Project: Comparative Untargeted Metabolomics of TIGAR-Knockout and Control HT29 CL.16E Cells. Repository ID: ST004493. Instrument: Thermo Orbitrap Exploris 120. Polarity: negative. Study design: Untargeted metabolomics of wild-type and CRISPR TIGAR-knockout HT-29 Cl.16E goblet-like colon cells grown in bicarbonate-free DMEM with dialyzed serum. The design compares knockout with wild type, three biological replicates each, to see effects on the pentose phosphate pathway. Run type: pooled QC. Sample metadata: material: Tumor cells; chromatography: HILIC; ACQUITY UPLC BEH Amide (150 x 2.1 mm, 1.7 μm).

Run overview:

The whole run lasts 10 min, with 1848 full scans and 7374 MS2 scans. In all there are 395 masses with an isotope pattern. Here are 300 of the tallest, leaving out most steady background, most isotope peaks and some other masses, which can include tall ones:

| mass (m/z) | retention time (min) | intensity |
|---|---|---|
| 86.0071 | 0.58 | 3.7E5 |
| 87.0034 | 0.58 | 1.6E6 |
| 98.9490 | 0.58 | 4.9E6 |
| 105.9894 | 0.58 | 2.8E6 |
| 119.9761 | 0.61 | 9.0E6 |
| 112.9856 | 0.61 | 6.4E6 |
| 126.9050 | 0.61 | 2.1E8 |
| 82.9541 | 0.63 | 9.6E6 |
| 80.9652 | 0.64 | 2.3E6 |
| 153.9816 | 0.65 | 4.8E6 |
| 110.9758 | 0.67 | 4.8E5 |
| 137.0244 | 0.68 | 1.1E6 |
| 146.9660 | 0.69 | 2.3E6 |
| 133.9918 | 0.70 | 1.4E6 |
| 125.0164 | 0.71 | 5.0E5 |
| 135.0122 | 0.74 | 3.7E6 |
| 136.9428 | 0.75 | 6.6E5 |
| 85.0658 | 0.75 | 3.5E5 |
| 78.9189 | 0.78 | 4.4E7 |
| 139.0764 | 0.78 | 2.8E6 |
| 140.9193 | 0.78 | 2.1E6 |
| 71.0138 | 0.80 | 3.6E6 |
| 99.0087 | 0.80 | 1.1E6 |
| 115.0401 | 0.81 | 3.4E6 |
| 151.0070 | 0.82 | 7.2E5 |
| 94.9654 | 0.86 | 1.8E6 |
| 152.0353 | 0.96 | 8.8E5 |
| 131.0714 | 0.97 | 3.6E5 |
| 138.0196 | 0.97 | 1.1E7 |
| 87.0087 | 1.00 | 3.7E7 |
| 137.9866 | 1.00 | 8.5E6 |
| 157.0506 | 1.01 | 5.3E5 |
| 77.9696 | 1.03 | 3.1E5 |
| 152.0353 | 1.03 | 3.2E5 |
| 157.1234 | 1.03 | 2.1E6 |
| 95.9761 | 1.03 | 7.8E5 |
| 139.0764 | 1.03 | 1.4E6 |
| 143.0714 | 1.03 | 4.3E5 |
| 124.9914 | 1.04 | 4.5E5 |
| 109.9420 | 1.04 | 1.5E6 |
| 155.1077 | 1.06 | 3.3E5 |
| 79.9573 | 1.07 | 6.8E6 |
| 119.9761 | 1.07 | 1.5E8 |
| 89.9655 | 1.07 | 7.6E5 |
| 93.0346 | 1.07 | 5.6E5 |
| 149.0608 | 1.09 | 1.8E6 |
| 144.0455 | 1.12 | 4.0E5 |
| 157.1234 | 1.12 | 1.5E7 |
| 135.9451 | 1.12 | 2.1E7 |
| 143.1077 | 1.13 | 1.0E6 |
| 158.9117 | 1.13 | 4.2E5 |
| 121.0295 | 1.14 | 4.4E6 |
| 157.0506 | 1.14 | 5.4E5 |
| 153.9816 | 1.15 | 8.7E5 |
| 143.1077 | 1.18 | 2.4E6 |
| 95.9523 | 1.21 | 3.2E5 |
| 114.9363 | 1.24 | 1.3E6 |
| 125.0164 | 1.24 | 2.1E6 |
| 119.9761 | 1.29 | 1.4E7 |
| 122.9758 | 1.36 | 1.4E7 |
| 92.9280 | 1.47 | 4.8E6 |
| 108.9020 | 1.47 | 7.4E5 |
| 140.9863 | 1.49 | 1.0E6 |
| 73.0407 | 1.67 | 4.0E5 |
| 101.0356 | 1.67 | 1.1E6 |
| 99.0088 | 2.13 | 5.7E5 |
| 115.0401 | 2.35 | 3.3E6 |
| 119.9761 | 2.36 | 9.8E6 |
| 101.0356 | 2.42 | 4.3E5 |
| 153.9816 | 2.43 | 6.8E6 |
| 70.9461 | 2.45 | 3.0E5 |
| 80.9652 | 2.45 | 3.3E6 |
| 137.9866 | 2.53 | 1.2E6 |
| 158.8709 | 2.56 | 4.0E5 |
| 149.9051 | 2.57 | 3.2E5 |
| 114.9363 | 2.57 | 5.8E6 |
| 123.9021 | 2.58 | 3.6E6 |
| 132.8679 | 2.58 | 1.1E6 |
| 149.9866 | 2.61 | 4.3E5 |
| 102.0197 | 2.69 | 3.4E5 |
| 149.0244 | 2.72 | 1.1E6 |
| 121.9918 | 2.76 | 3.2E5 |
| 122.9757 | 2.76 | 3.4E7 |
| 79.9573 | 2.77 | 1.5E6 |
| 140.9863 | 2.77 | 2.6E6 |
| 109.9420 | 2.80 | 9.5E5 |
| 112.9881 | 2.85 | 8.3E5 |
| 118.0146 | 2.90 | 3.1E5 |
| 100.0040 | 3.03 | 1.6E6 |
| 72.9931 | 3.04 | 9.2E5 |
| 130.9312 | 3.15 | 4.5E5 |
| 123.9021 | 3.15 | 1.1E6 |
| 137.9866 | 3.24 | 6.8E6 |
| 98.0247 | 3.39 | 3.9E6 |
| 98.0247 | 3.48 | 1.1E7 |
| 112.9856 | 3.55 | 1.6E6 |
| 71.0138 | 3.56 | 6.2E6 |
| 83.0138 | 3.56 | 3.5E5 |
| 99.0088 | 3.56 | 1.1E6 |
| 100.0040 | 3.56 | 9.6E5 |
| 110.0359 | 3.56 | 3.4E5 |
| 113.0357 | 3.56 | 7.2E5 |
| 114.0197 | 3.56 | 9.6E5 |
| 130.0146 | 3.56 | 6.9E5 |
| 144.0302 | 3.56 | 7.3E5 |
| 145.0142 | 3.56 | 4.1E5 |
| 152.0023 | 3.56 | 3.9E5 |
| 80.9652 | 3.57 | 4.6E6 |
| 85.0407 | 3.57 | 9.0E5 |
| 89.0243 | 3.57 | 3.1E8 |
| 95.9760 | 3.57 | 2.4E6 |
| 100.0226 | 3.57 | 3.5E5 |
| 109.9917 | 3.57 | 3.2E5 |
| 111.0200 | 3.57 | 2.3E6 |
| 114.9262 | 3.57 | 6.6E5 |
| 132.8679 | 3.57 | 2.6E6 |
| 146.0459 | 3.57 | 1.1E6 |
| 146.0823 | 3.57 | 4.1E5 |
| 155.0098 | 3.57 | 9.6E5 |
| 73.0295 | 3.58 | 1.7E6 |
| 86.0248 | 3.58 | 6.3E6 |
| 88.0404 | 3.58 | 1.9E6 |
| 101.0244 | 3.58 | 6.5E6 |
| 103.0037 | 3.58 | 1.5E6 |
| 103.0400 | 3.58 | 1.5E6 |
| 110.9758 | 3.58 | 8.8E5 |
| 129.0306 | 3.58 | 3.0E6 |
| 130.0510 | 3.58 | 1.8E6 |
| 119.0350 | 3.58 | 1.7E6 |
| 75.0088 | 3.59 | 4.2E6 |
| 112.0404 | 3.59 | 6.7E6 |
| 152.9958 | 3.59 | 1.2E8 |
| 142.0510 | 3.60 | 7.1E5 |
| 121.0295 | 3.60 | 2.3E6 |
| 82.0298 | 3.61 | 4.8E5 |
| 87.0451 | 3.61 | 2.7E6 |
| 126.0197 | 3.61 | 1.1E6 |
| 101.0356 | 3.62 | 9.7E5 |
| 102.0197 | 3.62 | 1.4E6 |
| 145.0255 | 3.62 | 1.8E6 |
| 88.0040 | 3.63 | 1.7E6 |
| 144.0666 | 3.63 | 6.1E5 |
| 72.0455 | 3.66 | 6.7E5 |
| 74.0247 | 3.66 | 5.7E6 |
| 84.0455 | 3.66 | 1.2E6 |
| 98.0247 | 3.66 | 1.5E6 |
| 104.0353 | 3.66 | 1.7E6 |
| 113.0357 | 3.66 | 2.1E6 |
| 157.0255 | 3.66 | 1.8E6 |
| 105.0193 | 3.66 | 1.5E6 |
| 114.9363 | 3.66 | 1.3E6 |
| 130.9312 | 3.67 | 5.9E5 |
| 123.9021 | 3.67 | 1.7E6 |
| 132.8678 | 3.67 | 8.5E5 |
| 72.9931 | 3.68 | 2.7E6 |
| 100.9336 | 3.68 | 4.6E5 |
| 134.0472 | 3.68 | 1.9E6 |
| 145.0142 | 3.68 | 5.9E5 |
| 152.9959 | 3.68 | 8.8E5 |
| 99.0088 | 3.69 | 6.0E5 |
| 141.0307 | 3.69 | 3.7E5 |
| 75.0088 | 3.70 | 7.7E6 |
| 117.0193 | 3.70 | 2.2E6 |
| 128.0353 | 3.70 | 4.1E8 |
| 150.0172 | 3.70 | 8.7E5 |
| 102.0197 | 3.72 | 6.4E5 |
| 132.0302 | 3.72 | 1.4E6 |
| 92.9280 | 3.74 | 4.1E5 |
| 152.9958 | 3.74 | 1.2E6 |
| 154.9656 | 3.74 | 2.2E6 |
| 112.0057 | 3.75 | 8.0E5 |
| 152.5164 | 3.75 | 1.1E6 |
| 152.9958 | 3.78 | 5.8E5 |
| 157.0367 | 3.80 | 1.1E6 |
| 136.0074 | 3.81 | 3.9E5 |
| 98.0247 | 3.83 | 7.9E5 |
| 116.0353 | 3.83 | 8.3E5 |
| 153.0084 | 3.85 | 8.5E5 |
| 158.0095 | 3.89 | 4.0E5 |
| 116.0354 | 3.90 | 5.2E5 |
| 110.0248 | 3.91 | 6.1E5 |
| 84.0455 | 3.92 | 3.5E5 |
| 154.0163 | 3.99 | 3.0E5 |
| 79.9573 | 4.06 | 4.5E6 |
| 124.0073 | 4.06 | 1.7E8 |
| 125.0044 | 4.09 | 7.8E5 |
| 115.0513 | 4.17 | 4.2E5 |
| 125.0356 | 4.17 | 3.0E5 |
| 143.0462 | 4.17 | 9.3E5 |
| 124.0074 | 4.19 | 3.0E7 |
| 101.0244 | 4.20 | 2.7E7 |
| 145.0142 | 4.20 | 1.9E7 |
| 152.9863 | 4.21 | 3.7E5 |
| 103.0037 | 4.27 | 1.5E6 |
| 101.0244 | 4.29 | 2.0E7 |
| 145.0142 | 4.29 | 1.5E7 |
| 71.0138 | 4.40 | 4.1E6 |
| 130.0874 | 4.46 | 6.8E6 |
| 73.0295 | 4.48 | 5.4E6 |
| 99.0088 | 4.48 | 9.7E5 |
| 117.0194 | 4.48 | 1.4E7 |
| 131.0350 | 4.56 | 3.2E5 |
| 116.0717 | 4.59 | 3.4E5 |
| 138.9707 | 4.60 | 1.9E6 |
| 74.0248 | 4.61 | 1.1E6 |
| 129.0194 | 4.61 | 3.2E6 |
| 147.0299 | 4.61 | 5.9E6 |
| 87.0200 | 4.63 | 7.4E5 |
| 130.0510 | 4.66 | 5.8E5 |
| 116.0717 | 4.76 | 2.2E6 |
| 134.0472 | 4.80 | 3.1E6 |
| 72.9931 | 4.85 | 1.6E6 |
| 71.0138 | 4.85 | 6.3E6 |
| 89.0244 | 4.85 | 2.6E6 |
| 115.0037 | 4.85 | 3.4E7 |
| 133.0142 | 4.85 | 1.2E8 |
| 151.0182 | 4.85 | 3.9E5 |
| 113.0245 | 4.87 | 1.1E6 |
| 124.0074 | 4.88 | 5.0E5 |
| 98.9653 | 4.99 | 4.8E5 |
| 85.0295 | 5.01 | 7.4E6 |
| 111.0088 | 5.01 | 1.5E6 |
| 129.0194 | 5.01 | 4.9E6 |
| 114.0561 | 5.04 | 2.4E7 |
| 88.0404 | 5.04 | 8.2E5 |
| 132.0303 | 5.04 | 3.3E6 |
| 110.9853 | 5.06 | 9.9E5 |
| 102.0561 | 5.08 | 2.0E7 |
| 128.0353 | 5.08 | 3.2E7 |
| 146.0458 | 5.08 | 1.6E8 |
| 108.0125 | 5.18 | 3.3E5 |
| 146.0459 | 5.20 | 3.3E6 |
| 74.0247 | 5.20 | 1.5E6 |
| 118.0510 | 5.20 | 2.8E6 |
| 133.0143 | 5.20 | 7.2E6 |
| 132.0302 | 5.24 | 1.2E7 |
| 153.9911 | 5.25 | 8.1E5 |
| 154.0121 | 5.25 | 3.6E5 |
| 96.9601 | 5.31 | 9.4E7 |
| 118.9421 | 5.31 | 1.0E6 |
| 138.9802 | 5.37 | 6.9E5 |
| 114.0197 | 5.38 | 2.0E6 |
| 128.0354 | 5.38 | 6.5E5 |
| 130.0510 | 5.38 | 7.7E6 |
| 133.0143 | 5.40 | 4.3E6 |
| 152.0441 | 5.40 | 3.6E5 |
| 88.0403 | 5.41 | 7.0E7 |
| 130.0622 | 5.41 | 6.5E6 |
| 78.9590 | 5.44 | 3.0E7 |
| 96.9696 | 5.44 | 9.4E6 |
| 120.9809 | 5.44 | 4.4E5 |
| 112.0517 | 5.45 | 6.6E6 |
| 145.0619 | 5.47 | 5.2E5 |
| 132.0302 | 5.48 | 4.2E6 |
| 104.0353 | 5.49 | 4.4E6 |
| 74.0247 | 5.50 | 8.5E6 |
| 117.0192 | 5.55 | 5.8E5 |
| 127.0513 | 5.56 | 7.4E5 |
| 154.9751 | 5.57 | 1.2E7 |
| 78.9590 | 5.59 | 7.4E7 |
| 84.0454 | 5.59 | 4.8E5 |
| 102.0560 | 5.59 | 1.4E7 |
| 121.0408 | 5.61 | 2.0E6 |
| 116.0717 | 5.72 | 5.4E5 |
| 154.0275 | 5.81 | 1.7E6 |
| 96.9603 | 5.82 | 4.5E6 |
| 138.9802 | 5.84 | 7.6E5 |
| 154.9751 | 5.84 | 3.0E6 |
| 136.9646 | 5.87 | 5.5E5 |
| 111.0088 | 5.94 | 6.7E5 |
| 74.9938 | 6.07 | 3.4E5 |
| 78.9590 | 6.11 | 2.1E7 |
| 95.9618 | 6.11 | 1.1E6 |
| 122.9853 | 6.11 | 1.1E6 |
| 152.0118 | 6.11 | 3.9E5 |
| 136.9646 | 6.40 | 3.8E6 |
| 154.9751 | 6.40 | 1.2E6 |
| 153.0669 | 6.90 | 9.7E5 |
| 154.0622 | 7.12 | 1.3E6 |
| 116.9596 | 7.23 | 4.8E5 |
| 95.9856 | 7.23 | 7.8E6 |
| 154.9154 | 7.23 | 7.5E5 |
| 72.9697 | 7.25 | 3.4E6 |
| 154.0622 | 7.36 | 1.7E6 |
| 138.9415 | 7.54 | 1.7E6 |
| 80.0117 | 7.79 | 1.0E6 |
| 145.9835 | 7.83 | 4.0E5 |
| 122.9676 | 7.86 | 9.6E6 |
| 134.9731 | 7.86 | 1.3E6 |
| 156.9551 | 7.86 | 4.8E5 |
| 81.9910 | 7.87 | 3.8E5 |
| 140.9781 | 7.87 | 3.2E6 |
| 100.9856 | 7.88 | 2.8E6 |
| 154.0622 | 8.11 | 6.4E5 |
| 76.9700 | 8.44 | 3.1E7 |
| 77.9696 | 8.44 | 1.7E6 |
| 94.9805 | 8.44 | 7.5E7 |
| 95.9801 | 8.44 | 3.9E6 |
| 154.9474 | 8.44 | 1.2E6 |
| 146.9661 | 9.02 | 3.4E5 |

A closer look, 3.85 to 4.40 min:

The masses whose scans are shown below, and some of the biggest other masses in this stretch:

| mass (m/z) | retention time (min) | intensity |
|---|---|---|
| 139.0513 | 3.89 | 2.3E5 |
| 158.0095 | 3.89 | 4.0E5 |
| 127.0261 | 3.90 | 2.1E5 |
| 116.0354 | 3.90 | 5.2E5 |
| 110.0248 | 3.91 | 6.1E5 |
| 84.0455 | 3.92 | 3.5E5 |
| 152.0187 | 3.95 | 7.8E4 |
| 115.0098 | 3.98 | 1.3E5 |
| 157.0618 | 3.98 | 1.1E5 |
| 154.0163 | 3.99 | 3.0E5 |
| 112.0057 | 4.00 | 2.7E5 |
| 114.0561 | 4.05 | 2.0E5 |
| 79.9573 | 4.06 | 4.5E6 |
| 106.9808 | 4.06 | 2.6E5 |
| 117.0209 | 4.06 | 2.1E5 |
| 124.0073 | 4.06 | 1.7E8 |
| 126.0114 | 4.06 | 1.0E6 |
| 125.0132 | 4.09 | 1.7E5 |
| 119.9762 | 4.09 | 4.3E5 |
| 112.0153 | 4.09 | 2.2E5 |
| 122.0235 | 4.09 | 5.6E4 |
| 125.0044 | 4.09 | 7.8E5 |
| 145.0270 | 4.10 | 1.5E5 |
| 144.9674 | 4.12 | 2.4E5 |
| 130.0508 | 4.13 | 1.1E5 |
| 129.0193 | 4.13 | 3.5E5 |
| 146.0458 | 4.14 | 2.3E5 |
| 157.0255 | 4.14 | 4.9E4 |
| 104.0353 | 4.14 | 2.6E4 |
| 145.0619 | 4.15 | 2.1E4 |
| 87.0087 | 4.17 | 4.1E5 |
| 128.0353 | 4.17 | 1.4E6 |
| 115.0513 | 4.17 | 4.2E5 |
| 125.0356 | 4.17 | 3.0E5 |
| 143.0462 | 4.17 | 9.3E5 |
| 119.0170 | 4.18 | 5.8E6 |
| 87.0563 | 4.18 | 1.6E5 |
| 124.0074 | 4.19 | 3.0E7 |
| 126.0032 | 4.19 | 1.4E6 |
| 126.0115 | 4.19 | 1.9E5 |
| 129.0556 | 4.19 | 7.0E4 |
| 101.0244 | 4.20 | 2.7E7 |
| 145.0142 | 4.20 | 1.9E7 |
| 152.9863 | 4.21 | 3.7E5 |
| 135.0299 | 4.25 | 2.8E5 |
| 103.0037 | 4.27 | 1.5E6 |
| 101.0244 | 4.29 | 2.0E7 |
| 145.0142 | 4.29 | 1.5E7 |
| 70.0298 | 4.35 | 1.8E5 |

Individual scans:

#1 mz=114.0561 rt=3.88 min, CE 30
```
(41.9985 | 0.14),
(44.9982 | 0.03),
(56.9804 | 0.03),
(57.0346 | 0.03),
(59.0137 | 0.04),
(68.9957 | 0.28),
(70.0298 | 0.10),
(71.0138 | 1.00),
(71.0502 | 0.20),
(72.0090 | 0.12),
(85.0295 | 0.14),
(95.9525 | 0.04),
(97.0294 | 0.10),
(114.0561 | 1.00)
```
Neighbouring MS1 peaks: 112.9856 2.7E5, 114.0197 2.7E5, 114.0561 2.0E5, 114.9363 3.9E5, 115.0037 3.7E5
Composition C5H8NO2-; not identified further.
Peak assignments:
  114.0561: C5H8NO2- (precursor)
  97.0294: C5H5O2- (loss of NH3)
  85.0295: C4H5O2- (loss of CH3N)
  72.0090: C2H2NO2- (loss of C3H6)
  71.0502: C4H7O- (loss of HNCO)
  71.0138: C3H3O2- (loss of C2H5N)
  70.0298: C3H4NO- (loss of C2H4O)
  41.9985: CNO- (loss of C4H8O)

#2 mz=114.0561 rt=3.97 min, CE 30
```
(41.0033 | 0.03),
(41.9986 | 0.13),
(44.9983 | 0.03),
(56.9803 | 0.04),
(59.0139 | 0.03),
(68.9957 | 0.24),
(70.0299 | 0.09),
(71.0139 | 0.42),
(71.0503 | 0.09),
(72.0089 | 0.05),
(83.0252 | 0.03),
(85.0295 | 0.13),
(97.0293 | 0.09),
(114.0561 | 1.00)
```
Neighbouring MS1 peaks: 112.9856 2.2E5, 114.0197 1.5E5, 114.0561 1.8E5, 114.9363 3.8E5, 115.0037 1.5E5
Composition C5H8NO2-; not identified further.
Peak assignments:
  114.0561: C5H8NO2- (precursor)
  97.0293: C5H5O2- (loss of NH3)
  85.0295: C4H5O2- (loss of CH3N)
  72.0089: C2H2NO2- (loss of C3H6)
  71.0503: C4H7O- (loss of HNCO)
  71.0139: C3H3O2- (loss of C2H5N)
  70.0299: C3H4NO- (loss of C2H4O)
  59.0139: C2H3O2- (loss of C3H5N)
  44.9983: CHO2- (loss of C4H7N)
  41.9986: CNO- (loss of C4H8O)
  41.0033: C2HO- (loss of C3H7NO)

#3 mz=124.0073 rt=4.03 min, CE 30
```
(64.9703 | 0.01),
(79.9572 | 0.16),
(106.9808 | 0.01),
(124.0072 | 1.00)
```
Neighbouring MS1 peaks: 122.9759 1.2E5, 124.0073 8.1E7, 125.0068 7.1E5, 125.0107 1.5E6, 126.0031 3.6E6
Composition C2H6NO3S-; not identified further.
Peak assignments:
  124.0072: C2H6NO3S- (precursor)
  106.9808: C2H3O3S- (loss of NH3)

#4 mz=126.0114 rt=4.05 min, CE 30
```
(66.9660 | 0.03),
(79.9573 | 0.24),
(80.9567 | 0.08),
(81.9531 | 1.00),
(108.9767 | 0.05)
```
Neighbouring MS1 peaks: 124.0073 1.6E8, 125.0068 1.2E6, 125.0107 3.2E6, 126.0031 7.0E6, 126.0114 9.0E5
Reads as inorganic or metal-containing ion. The spectrum may be mixed.

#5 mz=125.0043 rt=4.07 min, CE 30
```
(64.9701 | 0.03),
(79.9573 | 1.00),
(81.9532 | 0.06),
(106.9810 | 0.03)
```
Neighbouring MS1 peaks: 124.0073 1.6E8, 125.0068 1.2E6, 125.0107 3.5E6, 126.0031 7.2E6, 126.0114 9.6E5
Reads as inorganic or metal-containing ion. The spectrum may be mixed.

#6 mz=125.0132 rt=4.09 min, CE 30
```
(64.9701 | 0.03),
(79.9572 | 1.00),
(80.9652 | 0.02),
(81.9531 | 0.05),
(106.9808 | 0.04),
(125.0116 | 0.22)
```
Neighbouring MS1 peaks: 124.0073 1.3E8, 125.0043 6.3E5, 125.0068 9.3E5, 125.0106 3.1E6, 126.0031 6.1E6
Reads as inorganic or metal-containing ion.

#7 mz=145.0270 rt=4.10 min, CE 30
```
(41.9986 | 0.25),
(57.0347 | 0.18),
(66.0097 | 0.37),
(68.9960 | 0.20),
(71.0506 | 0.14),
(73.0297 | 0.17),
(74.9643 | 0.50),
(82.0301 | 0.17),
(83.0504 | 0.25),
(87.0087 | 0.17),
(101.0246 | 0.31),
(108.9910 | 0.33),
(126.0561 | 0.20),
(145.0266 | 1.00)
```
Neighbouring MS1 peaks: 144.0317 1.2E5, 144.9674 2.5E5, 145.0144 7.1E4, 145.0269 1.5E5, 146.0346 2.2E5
Fragments with one fitting formula: 101.0246 C4H5O3-, 87.0087 C3H3O3-, 82.0301 C4H4NO-, 73.0297 C3H5O2-, 57.0347 C3H5O-. The spectrum may be mixed.

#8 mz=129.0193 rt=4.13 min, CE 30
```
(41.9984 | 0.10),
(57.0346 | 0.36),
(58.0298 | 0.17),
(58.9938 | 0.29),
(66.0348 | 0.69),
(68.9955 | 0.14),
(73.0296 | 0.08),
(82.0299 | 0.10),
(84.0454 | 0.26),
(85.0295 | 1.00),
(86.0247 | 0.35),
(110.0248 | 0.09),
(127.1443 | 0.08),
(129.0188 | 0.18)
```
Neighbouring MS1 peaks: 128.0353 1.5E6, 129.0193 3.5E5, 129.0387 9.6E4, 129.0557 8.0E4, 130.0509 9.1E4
Composition C5H5O4-; not identified further.

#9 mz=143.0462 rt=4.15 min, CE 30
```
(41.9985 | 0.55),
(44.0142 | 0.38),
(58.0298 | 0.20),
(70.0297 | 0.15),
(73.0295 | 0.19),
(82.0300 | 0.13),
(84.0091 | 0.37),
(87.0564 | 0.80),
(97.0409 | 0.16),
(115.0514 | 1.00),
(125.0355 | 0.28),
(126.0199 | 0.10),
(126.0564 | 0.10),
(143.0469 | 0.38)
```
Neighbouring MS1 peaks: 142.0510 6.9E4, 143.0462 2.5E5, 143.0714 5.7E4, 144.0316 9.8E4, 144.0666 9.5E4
Composition C5H7N2O3-; not identified further.
Peak assignments:
  143.0469: C5H7N2O3- (precursor)
  126.0199: C5H4NO3- (loss of NH3)
  125.0355: C5H5N2O2- (loss of H2O)
  115.0514: C4H7N2O2- (loss of CO)
  97.0409: C4H5N2O- (loss of CH2O2)
  87.0564: C3H7N2O- (loss of C2O2)
  84.0091: C3H2NO2- (loss of C2H5NO)
  82.0300: C4H4NO- (loss of CH3NO2)
  73.0295: C3H5O2- (loss of C2H2N2O)
  70.0297: C3H4NO- (loss of C2H3NO2)
  58.0298: C2H4NO- (loss of C3H3NO2)
  44.0142: CH2NO- (loss of C4H5NO2)
  41.9985: CNO-

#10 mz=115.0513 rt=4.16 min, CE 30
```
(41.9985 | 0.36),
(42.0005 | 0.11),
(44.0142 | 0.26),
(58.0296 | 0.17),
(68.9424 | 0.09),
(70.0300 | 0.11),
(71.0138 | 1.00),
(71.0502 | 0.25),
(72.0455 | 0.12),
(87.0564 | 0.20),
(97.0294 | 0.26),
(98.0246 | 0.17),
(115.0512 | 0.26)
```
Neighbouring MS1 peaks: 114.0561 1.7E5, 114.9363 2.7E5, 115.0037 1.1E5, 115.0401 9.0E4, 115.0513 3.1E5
Ion C4H7N2O2-, likely [M-H]- of C4H8N2O2; structure open.
Ranked candidates for C4H8N2O2 [M-H]-:
  2-hydroxy-5-methylimidazolidin-4-one, CC1NC(O)NC1=O (0.19)
  N-(1-formamidoethyl)formamide, CC(NC=O)NC=O (0.06)
  N-(2-formamidoethyl)formamide, O=CNCCNC=O (0.03)
  not listed (0.72)
Peak assignments:
  115.0512: C4H7N2O2- (precursor)
  98.0246: C4H4NO2- (loss of NH3)
  87.0564: C3H7N2O- (loss of CO)
  72.0455: C3H6NO- (loss of HNCO)
  71.0138: C3H3O2- (loss of CH4N2)
  70.0300: C3H4NO- (loss of CH3NO)
  58.0296: C2H4NO- (loss of C2H3NO)
  44.0142: CH2NO- (loss of C3H5NO)
  41.9985: CNO- (loss of C3H7NO)

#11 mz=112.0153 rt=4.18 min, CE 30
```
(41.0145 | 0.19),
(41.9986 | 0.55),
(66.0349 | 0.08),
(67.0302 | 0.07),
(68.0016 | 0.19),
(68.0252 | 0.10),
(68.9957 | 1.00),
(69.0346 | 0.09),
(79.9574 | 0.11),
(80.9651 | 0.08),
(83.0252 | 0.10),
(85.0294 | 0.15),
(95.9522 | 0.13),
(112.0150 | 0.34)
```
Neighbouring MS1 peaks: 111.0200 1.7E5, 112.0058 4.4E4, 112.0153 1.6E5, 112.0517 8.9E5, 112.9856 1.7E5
Composition C3H2N3O2-; not identified further. A better scan would help confirm this. The spectrum may be mixed.

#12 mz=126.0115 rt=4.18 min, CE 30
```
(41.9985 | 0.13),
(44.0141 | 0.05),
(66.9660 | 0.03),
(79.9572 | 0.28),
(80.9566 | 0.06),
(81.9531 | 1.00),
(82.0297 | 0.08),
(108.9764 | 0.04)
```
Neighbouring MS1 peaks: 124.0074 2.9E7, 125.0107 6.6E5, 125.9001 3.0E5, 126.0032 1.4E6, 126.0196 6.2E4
Reads as inorganic or metal-containing ion. The spectrum may be mixed.

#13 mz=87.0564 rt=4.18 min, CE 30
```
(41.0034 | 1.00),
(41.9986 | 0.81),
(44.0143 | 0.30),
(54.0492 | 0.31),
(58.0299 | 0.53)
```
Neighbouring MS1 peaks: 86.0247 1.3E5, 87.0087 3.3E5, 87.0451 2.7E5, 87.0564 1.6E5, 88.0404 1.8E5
Ion C3H7N2O-, likely [M-H]- of C3H8N2O; structure open. The spectrum may be mixed.
Peak assignments:
  58.0299: C2H4NO- (loss of CH3N)
  44.0143: CH2NO- (loss of C2H5N)
  41.9986: CNO- (loss of C2H7N)
  41.0034: C2HO- (loss of CH6N2)

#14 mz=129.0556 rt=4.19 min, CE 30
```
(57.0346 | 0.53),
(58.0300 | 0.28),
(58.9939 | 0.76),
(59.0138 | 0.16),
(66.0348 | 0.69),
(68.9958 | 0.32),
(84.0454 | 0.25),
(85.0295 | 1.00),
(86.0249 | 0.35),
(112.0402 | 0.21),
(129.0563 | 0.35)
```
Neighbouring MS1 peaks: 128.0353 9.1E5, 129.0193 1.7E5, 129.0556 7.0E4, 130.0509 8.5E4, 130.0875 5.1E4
Composition C6H9O3-; not identified further. The spectrum may be mixed.

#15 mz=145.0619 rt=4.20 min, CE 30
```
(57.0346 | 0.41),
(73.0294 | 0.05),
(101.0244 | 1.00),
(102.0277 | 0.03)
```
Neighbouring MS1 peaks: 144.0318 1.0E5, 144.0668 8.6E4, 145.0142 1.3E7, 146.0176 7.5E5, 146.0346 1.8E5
Composition C5H9N2O3-; not identified further.
Peak assignments:
  101.0244: C4H5O3- (loss of CH4N2)
  73.0294: C3H5O2- (loss of C2H4N2O)
  57.0346: C3H5O- (loss of C2H4N2O2)

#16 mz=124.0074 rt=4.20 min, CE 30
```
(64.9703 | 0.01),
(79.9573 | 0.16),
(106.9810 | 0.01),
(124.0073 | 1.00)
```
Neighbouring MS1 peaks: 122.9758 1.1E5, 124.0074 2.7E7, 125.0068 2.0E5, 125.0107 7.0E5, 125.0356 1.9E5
Composition C2H6NO3S-; not identified further.
Peak assignments:
  124.0073: C2H6NO3S- (precursor)
  106.9810: C2H3O3S- (loss of NH3)

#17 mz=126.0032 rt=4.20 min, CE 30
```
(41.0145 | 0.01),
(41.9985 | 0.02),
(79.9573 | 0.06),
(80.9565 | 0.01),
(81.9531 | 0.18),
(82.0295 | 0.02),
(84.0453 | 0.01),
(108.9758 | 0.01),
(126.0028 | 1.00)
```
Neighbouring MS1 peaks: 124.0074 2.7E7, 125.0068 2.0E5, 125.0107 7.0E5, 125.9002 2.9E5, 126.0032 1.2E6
Reads as inorganic or metal-containing ion.

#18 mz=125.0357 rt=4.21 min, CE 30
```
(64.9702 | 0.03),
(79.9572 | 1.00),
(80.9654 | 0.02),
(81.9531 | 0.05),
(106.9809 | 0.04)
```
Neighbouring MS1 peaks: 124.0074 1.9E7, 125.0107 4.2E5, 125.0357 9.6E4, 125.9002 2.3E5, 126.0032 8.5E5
Composition C5H5N2O2-; not identified further. A better scan would help confirm this. The spectrum may be mixed.

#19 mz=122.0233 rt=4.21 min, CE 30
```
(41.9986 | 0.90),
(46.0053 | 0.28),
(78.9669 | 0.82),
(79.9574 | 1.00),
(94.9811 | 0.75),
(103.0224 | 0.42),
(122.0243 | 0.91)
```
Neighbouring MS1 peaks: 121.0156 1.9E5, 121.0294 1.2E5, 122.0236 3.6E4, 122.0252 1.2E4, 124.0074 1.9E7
Reads as inorganic or metal-containing ion. The spectrum may be mixed.

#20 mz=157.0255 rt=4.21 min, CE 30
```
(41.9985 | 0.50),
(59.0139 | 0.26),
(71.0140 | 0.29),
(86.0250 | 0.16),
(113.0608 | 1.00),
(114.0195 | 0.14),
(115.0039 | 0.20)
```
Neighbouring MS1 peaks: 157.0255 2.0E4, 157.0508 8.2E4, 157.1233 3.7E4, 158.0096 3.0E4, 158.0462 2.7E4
Composition C5H5N2O4-; not identified further. The spectrum may be mixed.
Peak assignments:
  115.0039: C4H3O4- (loss of CH2N2)
  114.0195: C4H4NO3- (loss of HNCO)
  86.0250: C3H4NO2- (loss of C2HNO2)
  71.0140: C3H3O2- (loss of C2H2N2O2)
  59.0139: C2H3O2- (loss of C3H2N2O2)
  41.9985: CNO-

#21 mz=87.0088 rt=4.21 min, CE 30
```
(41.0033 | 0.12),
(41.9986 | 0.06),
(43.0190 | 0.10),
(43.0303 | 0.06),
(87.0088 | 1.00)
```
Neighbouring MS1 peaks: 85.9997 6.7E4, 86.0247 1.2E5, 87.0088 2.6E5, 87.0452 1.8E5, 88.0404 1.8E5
Composition C3H3O3-; not identified further.
Peak assignments:
  87.0088: C3H3O3- (precursor)
  43.0190: C2H3O- (loss of CO2)
  41.0033: C2HO- (loss of CH2O2)

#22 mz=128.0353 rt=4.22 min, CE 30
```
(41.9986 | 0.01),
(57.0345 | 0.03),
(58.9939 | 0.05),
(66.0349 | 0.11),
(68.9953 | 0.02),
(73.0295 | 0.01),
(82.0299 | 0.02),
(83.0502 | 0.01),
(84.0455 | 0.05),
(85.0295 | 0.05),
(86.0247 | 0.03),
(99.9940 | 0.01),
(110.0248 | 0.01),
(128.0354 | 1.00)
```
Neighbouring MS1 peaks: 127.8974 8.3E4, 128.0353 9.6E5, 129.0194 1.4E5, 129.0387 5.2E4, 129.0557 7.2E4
Composition C5H6NO3-; not identified further.
Peak assignments:
  128.0354: C5H6NO3- (precursor)
  110.0248: C5H4NO2- (loss of H2O)
  86.0247: C3H4NO2- (loss of C2H2O)
  85.0295: C4H5O2- (loss of HNCO)
  84.0455: C4H6NO- (loss of CO2)
  82.0299: C4H4NO- (loss of CH2O2)
  73.0295: C3H5O2- (loss of C2HNO)
  66.0349: C4H4N- (loss of CH2O3)
  57.0345: C3H5O- (loss of C2HNO2)
  41.9986: CNO- (loss of C4H6O2)

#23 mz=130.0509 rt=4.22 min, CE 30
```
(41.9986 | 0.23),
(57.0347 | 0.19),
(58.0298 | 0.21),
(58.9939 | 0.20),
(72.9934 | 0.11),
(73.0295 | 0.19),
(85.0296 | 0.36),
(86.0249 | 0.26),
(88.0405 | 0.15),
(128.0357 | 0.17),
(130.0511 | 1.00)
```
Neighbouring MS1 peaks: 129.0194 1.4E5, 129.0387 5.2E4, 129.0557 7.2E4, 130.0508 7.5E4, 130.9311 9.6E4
Composition C5H8NO3-; not identified further.
Peak assignments:
  130.0511: C5H8NO3- (precursor)
  88.0405: C3H6NO2- (loss of C2H2O)
  86.0249: C3H4NO2- (loss of C2H4O)
  85.0296: C4H5O2- (loss of CH3NO)
  73.0295: C3H5O2- (loss of C2H3NO)
  72.9934: C2HO3- (loss of C3H7N)
  58.0298: C2H4NO- (loss of C3H4O2)
  57.0347: C3H5O- (loss of C2H3NO2)
  41.9986: CNO- (loss of C4H8O2)

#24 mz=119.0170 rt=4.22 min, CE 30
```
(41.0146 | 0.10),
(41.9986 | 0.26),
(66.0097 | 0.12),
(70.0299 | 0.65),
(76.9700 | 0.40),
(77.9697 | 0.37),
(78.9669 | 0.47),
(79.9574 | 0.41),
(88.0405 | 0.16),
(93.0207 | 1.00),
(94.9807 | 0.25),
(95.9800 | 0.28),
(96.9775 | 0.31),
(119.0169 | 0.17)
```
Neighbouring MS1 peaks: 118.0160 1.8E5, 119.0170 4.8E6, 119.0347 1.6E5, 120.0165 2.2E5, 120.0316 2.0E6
Precursor loses C3H6 to 76.9700.

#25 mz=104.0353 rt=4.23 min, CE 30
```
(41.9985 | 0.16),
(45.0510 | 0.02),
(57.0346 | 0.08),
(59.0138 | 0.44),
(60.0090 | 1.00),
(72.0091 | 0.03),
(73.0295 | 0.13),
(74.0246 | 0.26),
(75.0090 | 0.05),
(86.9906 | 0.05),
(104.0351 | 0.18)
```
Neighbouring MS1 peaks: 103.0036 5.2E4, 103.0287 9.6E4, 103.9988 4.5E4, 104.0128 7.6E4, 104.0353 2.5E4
Ion C3H6NO3-, likely [M-H]- of C3H7NO3; structure open.
Ranked candidates for C3H7NO3 [M-H]-:
  2-nitro-1-propanol, CC(CO)[N+](=O)[O-] (0.15)
  SERINE, NC(CO)C(=O)O (0.10)
  3-Nitropropanol, O=[N+]([O-])CCCO (0.03)
  N,N-bis(hydroxymethyl)formamide, O=CN(CO)CO (0.03)
  not listed (0.69)
Peak assignments:
  104.0351: C3H6NO3- (precursor)
  75.0090: C2H3O3- (loss of CH3N)
  74.0246: C2H4NO2- (loss of CH2O)
  60.0090: CH2NO2- (loss of C2H4O)
  59.0138: C2H3O2- (loss of CH3NO)
  41.9985: CNO- (loss of C2H6O2)

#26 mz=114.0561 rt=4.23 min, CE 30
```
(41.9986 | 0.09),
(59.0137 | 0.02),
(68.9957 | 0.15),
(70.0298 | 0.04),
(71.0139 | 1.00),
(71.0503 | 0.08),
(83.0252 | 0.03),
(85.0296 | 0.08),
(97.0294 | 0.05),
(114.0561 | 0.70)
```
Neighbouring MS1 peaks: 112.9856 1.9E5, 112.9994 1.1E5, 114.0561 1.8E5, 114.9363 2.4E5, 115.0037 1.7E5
Composition C5H8NO2-; not identified further.
Peak assignments:
  114.0561: C5H8NO2- (precursor)
  97.0294: C5H5O2- (loss of NH3)
  85.0296: C4H5O2- (loss of CH3N)
  71.0503: C4H7O- (loss of HNCO)
  71.0139: C3H3O2- (loss of C2H5N)
  41.9986: CNO- (loss of C4H8O)

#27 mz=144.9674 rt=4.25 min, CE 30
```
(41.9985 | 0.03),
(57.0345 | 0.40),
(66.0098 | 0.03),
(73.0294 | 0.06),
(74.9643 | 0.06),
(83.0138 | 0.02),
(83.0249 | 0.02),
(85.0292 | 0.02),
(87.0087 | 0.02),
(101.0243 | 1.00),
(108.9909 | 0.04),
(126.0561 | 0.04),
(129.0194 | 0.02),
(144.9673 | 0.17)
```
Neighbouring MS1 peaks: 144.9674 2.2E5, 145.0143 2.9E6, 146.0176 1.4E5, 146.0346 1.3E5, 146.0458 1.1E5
Best ion formula, uncertain: C3HClF3O-. The call may need more than this one scan. Much of the strong signal is not assigned to this ion. The spectrum may be mixed.

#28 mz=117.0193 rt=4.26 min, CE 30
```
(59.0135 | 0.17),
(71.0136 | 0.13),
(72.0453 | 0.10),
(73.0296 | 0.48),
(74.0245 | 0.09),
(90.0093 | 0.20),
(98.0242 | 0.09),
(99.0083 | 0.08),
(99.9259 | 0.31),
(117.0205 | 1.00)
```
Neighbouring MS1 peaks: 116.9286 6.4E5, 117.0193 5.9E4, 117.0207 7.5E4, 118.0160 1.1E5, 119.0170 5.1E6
Composition C4H5O4-; not identified further.
Peak assignments:
  117.0205: C4H5O4- (precursor)
  99.0083: C4H3O3- (loss of H2O)
  73.0296: C3H5O2- (loss of CO2)
  71.0136: C3H3O2- (loss of CH2O2)
  59.0135: C2H3O2- (loss of C2H2O2)

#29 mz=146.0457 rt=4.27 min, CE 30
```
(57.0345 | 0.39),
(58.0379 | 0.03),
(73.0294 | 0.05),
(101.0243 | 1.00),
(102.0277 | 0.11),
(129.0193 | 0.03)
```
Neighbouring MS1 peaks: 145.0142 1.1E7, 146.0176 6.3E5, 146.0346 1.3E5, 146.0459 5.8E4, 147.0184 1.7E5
Composition C5H8NO4-; not identified further.
Peak assignments:
  101.0243: C4H5O3- (loss of CH3NO)
  73.0294: C3H5O2- (loss of C2H3NO2)
  57.0345: C3H5O- (loss of C2H3NO3)

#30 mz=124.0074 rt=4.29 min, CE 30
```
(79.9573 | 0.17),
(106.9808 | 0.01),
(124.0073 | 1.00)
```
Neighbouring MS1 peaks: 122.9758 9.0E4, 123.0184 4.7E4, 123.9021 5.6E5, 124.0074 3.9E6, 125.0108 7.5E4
Composition C2H6NO3S-; not identified further.
Peak assignments:
  124.0073: C2H6NO3S- (precursor)
  106.9808: C2H3O3S- (loss of NH3)

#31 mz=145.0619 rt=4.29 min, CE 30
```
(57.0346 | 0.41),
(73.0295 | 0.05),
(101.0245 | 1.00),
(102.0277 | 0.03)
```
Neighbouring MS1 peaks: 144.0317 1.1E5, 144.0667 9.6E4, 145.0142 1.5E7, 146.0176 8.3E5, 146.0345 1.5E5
Composition C5H9N2O3-; not identified further.
Peak assignments:
  101.0245: C4H5O3- (loss of CH4N2)
  73.0295: C3H5O2- (loss of C2H4N2O)
  57.0346: C3H5O- (loss of C2H4N2O2)

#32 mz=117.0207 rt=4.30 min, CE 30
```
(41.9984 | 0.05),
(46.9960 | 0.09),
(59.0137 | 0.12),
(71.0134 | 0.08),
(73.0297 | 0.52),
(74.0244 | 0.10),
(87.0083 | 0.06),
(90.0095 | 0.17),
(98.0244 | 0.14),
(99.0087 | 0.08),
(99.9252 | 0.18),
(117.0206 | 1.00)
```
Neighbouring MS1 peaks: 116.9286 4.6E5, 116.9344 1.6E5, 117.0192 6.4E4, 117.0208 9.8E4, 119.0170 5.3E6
Precursor loses HCN to 90.0095, CO2 to 73.0297. Fragments with one fitting formula: 99.0087 C4H3O3-, 87.0083 C3H3O3-, 73.0297 C3H5O2-, 71.0134 C3H3O2-, 59.0137 C2H3O2-. The spectrum may be mixed.

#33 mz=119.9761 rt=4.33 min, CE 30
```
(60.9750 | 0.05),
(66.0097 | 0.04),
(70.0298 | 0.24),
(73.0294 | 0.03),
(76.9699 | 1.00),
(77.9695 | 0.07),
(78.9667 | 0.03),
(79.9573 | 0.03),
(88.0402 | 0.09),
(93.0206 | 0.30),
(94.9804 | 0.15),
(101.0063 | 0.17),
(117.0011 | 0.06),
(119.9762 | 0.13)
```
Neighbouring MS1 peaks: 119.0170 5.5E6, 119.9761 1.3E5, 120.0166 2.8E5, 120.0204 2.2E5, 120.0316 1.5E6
Ion C2H2NO3S-, likely [M-H]- of C2H3NO3S; structure open. The spectrum may be mixed.
Ranked candidates for C2H3NO3S [M-H]-:
  1,1-dioxothiazetidin-3-one, O=C1CS(=O)(=O)N1 (0.18)
  N-(oxomethylidene)methanesulfonamide, CS(=O)(=O)N=C=O (0.18)
  not listed (0.64)
Peak assignments:
  119.9762: C2H2NO3S- (precursor)
  76.9699: CHO2S- (loss of HNCO)
  60.9750: CHOS- (loss of CHNO2)

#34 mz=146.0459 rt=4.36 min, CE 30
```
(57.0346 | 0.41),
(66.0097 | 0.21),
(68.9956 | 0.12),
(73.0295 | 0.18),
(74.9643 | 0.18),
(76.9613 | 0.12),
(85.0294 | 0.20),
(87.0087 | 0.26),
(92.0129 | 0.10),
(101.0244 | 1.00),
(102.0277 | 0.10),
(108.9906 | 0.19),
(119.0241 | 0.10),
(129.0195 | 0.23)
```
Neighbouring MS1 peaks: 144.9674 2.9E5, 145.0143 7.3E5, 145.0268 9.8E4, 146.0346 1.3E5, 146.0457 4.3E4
Composition C5H8NO4-; not identified further.
Peak assignments:
  129.0195: C5H5O4- (loss of NH3)
  101.0244: C4H5O3- (loss of CH3NO)
  87.0087: C3H3O3- (loss of C2H5NO)
  85.0294: C4H5O2- (loss of CH3NO2)
  73.0295: C3H5O2- (loss of C2H3NO2)
  57.0346: C3H5O- (loss of C2H3NO3)

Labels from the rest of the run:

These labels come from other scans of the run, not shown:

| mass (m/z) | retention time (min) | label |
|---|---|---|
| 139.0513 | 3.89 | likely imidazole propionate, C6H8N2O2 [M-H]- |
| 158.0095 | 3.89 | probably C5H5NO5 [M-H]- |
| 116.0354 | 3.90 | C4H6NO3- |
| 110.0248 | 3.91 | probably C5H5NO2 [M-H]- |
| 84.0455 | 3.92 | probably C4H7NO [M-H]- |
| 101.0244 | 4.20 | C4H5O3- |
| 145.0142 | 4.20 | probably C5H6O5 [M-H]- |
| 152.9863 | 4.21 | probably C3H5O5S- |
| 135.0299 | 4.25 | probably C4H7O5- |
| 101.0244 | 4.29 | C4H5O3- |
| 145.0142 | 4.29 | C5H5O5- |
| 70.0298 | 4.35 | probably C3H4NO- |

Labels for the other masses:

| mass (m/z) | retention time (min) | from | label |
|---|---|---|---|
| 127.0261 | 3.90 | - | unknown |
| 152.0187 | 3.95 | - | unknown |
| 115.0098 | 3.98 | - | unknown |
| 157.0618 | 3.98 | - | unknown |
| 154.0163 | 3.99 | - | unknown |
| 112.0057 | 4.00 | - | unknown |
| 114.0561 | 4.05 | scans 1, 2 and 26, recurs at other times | C5H8NO2- (perhaps background, or a peak's tail) |
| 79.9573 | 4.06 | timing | probably an in-source fragment of the molecule that gives 124.0073 (C2H6NO3S-) |
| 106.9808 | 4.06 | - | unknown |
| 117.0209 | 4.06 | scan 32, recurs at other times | unknown (perhaps background, or a peak's tail) |
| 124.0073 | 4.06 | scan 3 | C2H6NO3S- |
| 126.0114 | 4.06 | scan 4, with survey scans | probably an isotope peak of 124.0073 |
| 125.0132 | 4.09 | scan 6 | probably an inorganic or metal-containing ion |
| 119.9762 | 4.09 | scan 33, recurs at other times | probably C2H3NO3S [M-H]- (the spectrum may be mixed) (perhaps background, or a peak's tail) |
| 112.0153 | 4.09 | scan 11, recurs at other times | probably C3H2N3O2- (the spectrum may be mixed) (perhaps background, or a peak's tail) |
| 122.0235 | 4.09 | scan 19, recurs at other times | probably an inorganic or metal-containing ion (perhaps background, or a peak's tail) |
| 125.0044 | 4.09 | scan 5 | probably an inorganic or metal-containing ion |
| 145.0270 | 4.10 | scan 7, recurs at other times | unknown (perhaps background, or a peak's tail) |
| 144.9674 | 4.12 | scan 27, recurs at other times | tentatively C3HClF3O- (the spectrum may be mixed) (perhaps background, or a peak's tail) |
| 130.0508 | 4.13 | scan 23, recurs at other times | C5H8NO3- (perhaps background, or a peak's tail) |
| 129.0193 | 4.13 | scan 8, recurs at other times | probably C5H5O4- (perhaps background, or a peak's tail) |
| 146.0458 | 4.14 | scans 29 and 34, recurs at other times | C5H8NO4- (perhaps background, or a peak's tail) |
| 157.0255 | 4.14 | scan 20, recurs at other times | C5H5N2O4- (the spectrum may be mixed) (perhaps background, or a peak's tail) |
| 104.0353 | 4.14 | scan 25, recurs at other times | probably C3H7NO3 [M-H]- (perhaps background, or a peak's tail) |
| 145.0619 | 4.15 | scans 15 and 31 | C5H9N2O3- |
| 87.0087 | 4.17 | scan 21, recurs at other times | C3H3O3- (perhaps background, or a peak's tail) |
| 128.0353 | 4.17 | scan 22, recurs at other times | C5H6NO3- (perhaps background, or a peak's tail) |
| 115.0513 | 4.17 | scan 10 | probably C4H8N2O2 [M-H]- |
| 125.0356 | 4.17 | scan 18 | probably C5H5N2O2- (the spectrum may be mixed) |
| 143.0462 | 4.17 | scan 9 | C5H7N2O3- |
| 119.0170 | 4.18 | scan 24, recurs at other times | unknown (perhaps background, or a peak's tail) |
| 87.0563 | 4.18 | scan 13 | probably C3H8N2O [M-H]- (the spectrum may be mixed) |
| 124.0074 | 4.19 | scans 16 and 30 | C2H6NO3S- |
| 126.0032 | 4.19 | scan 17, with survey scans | probably an isotope peak of 124.0074 |
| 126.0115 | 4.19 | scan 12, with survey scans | probably an isotope peak of 124.0074 |
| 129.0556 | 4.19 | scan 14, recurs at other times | probably C6H9O3- (the spectrum may be mixed) (perhaps background, or a peak's tail) |
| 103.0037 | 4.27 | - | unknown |